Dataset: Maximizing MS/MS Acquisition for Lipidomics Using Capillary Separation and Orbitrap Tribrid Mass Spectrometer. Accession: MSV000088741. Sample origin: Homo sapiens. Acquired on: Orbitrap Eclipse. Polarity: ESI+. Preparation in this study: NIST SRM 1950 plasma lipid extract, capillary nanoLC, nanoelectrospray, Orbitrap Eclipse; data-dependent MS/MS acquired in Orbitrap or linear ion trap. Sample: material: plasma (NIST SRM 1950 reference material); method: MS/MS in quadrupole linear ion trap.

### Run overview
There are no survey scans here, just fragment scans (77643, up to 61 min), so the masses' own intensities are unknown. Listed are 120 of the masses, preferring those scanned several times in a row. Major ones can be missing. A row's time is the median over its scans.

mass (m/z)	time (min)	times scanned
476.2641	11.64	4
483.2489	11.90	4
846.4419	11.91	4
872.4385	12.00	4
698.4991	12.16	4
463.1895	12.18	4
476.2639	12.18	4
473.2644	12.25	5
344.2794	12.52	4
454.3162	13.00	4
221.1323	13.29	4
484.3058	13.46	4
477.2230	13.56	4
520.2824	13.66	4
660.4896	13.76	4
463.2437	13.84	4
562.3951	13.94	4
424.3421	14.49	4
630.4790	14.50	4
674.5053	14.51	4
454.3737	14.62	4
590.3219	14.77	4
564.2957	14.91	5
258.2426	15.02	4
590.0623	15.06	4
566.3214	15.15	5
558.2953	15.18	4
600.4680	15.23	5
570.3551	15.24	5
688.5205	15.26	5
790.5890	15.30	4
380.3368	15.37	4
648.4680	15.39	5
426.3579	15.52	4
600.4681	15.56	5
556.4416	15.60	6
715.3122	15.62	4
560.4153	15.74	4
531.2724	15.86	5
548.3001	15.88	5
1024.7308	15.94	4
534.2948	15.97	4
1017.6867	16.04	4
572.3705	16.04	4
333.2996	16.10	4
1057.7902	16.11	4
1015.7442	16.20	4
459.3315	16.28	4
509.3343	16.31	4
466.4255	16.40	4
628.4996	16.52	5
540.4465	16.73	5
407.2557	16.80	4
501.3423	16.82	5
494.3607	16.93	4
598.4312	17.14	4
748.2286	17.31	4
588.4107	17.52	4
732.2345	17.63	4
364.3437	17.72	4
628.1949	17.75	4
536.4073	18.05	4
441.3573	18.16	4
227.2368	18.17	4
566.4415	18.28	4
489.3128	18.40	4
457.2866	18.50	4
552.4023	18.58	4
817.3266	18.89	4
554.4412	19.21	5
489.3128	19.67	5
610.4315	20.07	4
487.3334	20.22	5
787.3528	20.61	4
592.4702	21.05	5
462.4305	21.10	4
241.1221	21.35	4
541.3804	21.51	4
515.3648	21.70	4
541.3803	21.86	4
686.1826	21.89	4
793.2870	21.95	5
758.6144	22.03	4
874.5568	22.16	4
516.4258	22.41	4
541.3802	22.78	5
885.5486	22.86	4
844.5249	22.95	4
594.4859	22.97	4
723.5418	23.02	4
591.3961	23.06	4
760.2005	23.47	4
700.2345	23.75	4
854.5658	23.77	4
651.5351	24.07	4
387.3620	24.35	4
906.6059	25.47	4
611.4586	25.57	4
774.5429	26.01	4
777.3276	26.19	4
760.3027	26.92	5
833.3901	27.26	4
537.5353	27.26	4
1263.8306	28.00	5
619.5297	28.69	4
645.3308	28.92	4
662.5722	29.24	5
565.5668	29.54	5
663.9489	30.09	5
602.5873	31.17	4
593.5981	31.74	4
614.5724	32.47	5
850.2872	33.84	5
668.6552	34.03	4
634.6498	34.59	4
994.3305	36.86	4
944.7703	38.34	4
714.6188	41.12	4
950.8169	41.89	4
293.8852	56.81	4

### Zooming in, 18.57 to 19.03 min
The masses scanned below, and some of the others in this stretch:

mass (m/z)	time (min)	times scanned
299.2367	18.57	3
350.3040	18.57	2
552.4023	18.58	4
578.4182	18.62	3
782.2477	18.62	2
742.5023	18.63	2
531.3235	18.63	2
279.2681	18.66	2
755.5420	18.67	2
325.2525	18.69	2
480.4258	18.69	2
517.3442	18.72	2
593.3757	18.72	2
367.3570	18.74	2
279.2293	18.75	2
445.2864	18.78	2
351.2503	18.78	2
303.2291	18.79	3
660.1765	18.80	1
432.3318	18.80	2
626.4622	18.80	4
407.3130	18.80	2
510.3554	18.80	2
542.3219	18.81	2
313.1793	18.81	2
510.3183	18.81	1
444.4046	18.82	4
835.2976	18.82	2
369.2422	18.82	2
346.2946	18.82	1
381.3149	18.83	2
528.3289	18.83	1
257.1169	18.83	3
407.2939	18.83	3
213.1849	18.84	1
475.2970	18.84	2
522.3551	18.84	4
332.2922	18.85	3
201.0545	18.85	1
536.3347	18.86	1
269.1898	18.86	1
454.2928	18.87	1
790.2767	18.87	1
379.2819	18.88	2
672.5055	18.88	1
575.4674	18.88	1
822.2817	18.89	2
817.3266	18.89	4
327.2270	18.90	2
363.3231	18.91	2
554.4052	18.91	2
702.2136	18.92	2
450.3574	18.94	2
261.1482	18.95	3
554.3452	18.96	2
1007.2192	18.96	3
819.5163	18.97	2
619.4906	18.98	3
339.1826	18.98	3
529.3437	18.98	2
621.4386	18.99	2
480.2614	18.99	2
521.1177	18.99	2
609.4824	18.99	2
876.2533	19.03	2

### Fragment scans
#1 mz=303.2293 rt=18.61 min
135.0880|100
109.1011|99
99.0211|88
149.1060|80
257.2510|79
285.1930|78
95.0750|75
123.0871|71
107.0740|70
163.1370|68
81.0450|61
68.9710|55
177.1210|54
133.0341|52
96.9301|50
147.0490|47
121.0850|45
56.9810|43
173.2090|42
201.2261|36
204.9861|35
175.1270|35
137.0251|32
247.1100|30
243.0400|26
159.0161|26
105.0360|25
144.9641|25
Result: Unassigned.

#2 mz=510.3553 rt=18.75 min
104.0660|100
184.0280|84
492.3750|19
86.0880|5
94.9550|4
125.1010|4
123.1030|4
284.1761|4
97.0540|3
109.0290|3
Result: Best ion formula, uncertain: C25H53NO7P+.

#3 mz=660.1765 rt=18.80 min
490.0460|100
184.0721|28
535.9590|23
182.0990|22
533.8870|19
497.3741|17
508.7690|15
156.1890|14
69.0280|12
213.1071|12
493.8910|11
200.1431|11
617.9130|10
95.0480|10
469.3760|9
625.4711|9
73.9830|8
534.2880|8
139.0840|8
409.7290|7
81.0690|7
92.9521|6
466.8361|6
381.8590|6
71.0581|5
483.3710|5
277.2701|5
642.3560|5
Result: Best ion formula, uncertain: C27H34NO18+.

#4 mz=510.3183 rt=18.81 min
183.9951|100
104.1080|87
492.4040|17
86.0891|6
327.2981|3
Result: Best ion formula, uncertain: C24H49NO8P+.

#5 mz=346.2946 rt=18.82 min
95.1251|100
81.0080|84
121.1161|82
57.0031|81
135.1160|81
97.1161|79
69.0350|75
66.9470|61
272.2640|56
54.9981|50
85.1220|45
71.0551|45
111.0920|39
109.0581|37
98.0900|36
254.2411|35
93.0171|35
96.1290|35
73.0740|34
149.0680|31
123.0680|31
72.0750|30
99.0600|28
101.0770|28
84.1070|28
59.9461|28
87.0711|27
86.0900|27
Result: Unknown.

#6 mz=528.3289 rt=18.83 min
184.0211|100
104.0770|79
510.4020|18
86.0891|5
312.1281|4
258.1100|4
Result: Best ion formula, uncertain: C24H51NO9P+. This ion alone may not settle the call.

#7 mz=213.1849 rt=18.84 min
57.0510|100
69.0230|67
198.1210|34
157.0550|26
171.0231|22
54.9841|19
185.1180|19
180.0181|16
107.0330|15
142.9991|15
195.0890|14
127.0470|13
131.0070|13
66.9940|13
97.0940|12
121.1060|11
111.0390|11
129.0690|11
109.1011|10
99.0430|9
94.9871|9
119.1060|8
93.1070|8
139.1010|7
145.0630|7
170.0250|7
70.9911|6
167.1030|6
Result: Best ion formula, uncertain: C13H25O2+. Much of the strong signal is not assigned to this ion.

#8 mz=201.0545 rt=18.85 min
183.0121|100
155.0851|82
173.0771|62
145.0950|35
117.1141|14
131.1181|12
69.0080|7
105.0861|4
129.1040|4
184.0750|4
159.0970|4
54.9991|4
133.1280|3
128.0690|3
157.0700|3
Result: Unassigned.

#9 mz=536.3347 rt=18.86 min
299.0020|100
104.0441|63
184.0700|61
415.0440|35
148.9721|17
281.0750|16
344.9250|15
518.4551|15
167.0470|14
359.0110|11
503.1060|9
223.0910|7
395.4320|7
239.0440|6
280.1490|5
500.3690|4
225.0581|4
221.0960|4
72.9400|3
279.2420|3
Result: Assigned product ions: 221.0960 C16H13O+, 167.0470 C5H12O4P+. Best ion formula, uncertain: C26H51NO8P+. Much of the strong signal is not assigned to this ion.

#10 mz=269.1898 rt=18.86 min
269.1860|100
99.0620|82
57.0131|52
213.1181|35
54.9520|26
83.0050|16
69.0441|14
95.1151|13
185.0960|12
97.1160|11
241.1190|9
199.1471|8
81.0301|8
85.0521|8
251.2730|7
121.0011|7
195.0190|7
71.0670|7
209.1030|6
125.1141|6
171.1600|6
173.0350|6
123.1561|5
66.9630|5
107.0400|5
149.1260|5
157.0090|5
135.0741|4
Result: No confident match or formula.

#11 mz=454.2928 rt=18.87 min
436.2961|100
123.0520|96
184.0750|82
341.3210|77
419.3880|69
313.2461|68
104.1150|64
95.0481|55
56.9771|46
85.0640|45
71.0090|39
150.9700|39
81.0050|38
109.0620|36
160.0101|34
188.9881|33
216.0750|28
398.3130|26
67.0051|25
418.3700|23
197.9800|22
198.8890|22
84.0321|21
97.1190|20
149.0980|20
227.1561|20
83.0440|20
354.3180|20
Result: Best ion formula, uncertain: C21H45NO7P+.

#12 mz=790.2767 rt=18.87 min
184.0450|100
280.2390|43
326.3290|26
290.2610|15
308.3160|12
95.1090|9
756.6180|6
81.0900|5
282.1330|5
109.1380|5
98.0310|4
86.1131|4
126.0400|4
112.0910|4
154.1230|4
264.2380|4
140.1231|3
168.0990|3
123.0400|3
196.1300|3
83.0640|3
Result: Best ion formula, uncertain: C34H48NO20+. Estimated probability 0.58.

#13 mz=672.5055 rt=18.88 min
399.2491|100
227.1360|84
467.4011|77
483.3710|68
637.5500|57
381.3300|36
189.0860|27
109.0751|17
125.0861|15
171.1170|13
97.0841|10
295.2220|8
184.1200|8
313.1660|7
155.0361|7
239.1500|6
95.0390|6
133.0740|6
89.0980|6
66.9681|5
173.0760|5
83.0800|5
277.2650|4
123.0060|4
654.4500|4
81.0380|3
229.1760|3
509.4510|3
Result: The ion is C37H70NO9+. This scan alone may not settle the call.

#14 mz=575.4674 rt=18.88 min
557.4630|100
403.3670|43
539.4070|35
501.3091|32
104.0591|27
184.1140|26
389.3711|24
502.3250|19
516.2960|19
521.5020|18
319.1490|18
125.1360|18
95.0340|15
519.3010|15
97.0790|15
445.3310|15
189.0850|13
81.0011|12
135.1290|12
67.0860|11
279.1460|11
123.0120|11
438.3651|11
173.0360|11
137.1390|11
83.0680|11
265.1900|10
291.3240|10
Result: Best ion formula, uncertain: C36H63O5+.

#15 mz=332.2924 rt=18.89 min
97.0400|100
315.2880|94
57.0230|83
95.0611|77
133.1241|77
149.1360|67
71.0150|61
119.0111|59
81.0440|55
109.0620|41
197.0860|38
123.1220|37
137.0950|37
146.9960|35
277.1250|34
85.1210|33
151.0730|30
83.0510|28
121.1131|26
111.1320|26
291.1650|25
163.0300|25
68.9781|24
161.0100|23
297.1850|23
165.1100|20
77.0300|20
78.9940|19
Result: Best ion formula, uncertain: C20H39NNaO+. This ion alone may not settle the call. Much of the strong signal is not assigned to this ion.

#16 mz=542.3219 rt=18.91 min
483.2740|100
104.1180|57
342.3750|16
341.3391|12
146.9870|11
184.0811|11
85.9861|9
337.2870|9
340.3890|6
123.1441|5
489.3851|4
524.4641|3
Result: The ion is C26H50NNaO7P+. This ion alone may not settle the call.

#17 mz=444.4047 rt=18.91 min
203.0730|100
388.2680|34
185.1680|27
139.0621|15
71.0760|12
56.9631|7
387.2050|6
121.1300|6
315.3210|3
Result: The ion is C26H54NO4+. This scan alone may not settle the call.

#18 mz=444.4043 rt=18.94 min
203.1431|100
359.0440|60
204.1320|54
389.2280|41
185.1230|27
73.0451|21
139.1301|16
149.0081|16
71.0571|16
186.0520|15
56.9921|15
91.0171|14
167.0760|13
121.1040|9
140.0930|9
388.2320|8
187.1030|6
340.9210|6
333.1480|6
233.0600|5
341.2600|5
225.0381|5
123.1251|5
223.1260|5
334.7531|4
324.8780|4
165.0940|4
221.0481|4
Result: Best ion formula, uncertain: C26H54NO4+. Much of the strong signal is not assigned to this ion.

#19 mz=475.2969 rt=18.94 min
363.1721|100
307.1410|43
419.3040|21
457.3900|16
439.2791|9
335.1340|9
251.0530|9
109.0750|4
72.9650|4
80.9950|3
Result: Best ion formula, uncertain: C28H44O4P+. Estimated probability 0.64.
Possible structures for C28H43O4P [M+H]+ (probability):
  CC(C)(C)CC(C)(C)c1ccc(OP(=O)(O)Oc2ccc(C(C)(C)CC(C)(C)C)cc2)cc1 (38%)
  bis(4-octylphenyl) hydrogen phosphate, CCCCCCCCc1ccc(OP(=O)(O)Oc2ccc(CCCCCCCC)cc2)cc1 (10%)
  not listed (52%)

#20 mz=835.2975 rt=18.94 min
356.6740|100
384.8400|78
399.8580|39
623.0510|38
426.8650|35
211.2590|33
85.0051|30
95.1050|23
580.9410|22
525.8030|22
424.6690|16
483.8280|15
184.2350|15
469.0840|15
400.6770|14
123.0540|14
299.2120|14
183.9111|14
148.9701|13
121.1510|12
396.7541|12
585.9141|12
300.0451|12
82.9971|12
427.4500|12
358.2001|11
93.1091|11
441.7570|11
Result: Unassigned.

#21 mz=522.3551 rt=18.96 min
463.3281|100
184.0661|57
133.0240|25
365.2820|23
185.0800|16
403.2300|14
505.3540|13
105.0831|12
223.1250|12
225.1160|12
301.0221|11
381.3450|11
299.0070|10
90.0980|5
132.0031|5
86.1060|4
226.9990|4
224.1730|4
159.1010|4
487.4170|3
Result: The ion is C26H53NO7P+. This scan alone may not settle the call. Much of the strong signal is not assigned to this ion.

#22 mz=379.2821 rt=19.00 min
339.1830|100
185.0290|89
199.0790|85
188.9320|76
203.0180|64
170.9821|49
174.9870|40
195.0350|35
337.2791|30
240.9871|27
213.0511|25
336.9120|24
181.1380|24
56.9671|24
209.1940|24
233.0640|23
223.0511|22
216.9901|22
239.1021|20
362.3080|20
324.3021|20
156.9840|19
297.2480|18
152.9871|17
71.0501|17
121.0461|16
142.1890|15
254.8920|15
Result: The ion is C21H40NaO4+. This ion alone may not settle the call. Much of the strong signal is not assigned to this ion.

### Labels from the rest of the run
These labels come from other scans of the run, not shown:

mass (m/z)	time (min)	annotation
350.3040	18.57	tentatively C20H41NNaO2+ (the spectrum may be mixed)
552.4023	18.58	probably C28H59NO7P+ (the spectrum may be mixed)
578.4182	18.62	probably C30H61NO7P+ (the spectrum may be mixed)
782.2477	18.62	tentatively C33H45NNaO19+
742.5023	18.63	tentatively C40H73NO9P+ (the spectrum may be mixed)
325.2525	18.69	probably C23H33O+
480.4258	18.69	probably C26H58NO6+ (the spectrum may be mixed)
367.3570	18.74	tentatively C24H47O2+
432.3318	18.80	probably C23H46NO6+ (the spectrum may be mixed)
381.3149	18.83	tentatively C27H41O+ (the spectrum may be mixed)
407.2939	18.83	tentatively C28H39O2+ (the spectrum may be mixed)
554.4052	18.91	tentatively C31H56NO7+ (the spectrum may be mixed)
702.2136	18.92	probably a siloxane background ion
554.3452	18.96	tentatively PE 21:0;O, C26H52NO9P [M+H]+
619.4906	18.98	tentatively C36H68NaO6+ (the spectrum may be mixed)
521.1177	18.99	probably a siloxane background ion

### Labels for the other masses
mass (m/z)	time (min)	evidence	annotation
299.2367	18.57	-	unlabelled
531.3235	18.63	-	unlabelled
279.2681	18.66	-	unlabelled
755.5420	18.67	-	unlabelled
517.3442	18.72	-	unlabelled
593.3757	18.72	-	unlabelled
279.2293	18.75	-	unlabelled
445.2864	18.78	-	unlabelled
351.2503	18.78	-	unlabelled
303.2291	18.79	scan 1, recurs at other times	unlabelled (perhaps background, or a peak's tail)
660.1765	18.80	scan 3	tentatively C27H34NO18+
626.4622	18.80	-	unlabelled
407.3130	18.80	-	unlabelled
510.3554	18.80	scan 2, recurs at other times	tentatively C25H53NO7P+ (perhaps background, or a peak's tail)
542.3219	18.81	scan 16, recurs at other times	probably C26H50NNaO7P+ (perhaps background, or a peak's tail)
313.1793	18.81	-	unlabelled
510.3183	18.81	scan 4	tentatively C24H49NO8P+
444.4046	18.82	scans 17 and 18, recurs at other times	probably C26H54NO4+ (perhaps background, or a peak's tail)
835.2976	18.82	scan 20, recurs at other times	unlabelled (perhaps background, or a peak's tail)
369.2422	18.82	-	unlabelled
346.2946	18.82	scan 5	unlabelled
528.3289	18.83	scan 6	tentatively C24H51NO9P+
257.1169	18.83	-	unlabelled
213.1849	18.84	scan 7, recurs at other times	tentatively C13H25O2+ (the spectrum may be mixed) (perhaps background, or a peak's tail)
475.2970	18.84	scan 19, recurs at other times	tentatively C28H44O4P+ (perhaps background, or a peak's tail)
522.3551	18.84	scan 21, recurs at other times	probably C26H53NO7P+ (the spectrum may be mixed) (perhaps background, or a peak's tail)
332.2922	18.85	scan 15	tentatively C20H39NNaO+ (the spectrum may be mixed)
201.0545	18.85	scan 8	unlabelled
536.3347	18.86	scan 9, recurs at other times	tentatively C26H51NO8P+ (the spectrum may be mixed) (perhaps background, or a peak's tail)
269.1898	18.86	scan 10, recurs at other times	unlabelled (perhaps background, or a peak's tail)
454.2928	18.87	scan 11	tentatively C21H45NO7P+
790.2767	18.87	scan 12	tentatively C34H48NO20+
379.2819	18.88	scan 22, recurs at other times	probably C21H40NaO4+ (the spectrum may be mixed) (perhaps background, or a peak's tail)
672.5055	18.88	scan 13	probably C37H70NO9+
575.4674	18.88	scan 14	tentatively C36H63O5+
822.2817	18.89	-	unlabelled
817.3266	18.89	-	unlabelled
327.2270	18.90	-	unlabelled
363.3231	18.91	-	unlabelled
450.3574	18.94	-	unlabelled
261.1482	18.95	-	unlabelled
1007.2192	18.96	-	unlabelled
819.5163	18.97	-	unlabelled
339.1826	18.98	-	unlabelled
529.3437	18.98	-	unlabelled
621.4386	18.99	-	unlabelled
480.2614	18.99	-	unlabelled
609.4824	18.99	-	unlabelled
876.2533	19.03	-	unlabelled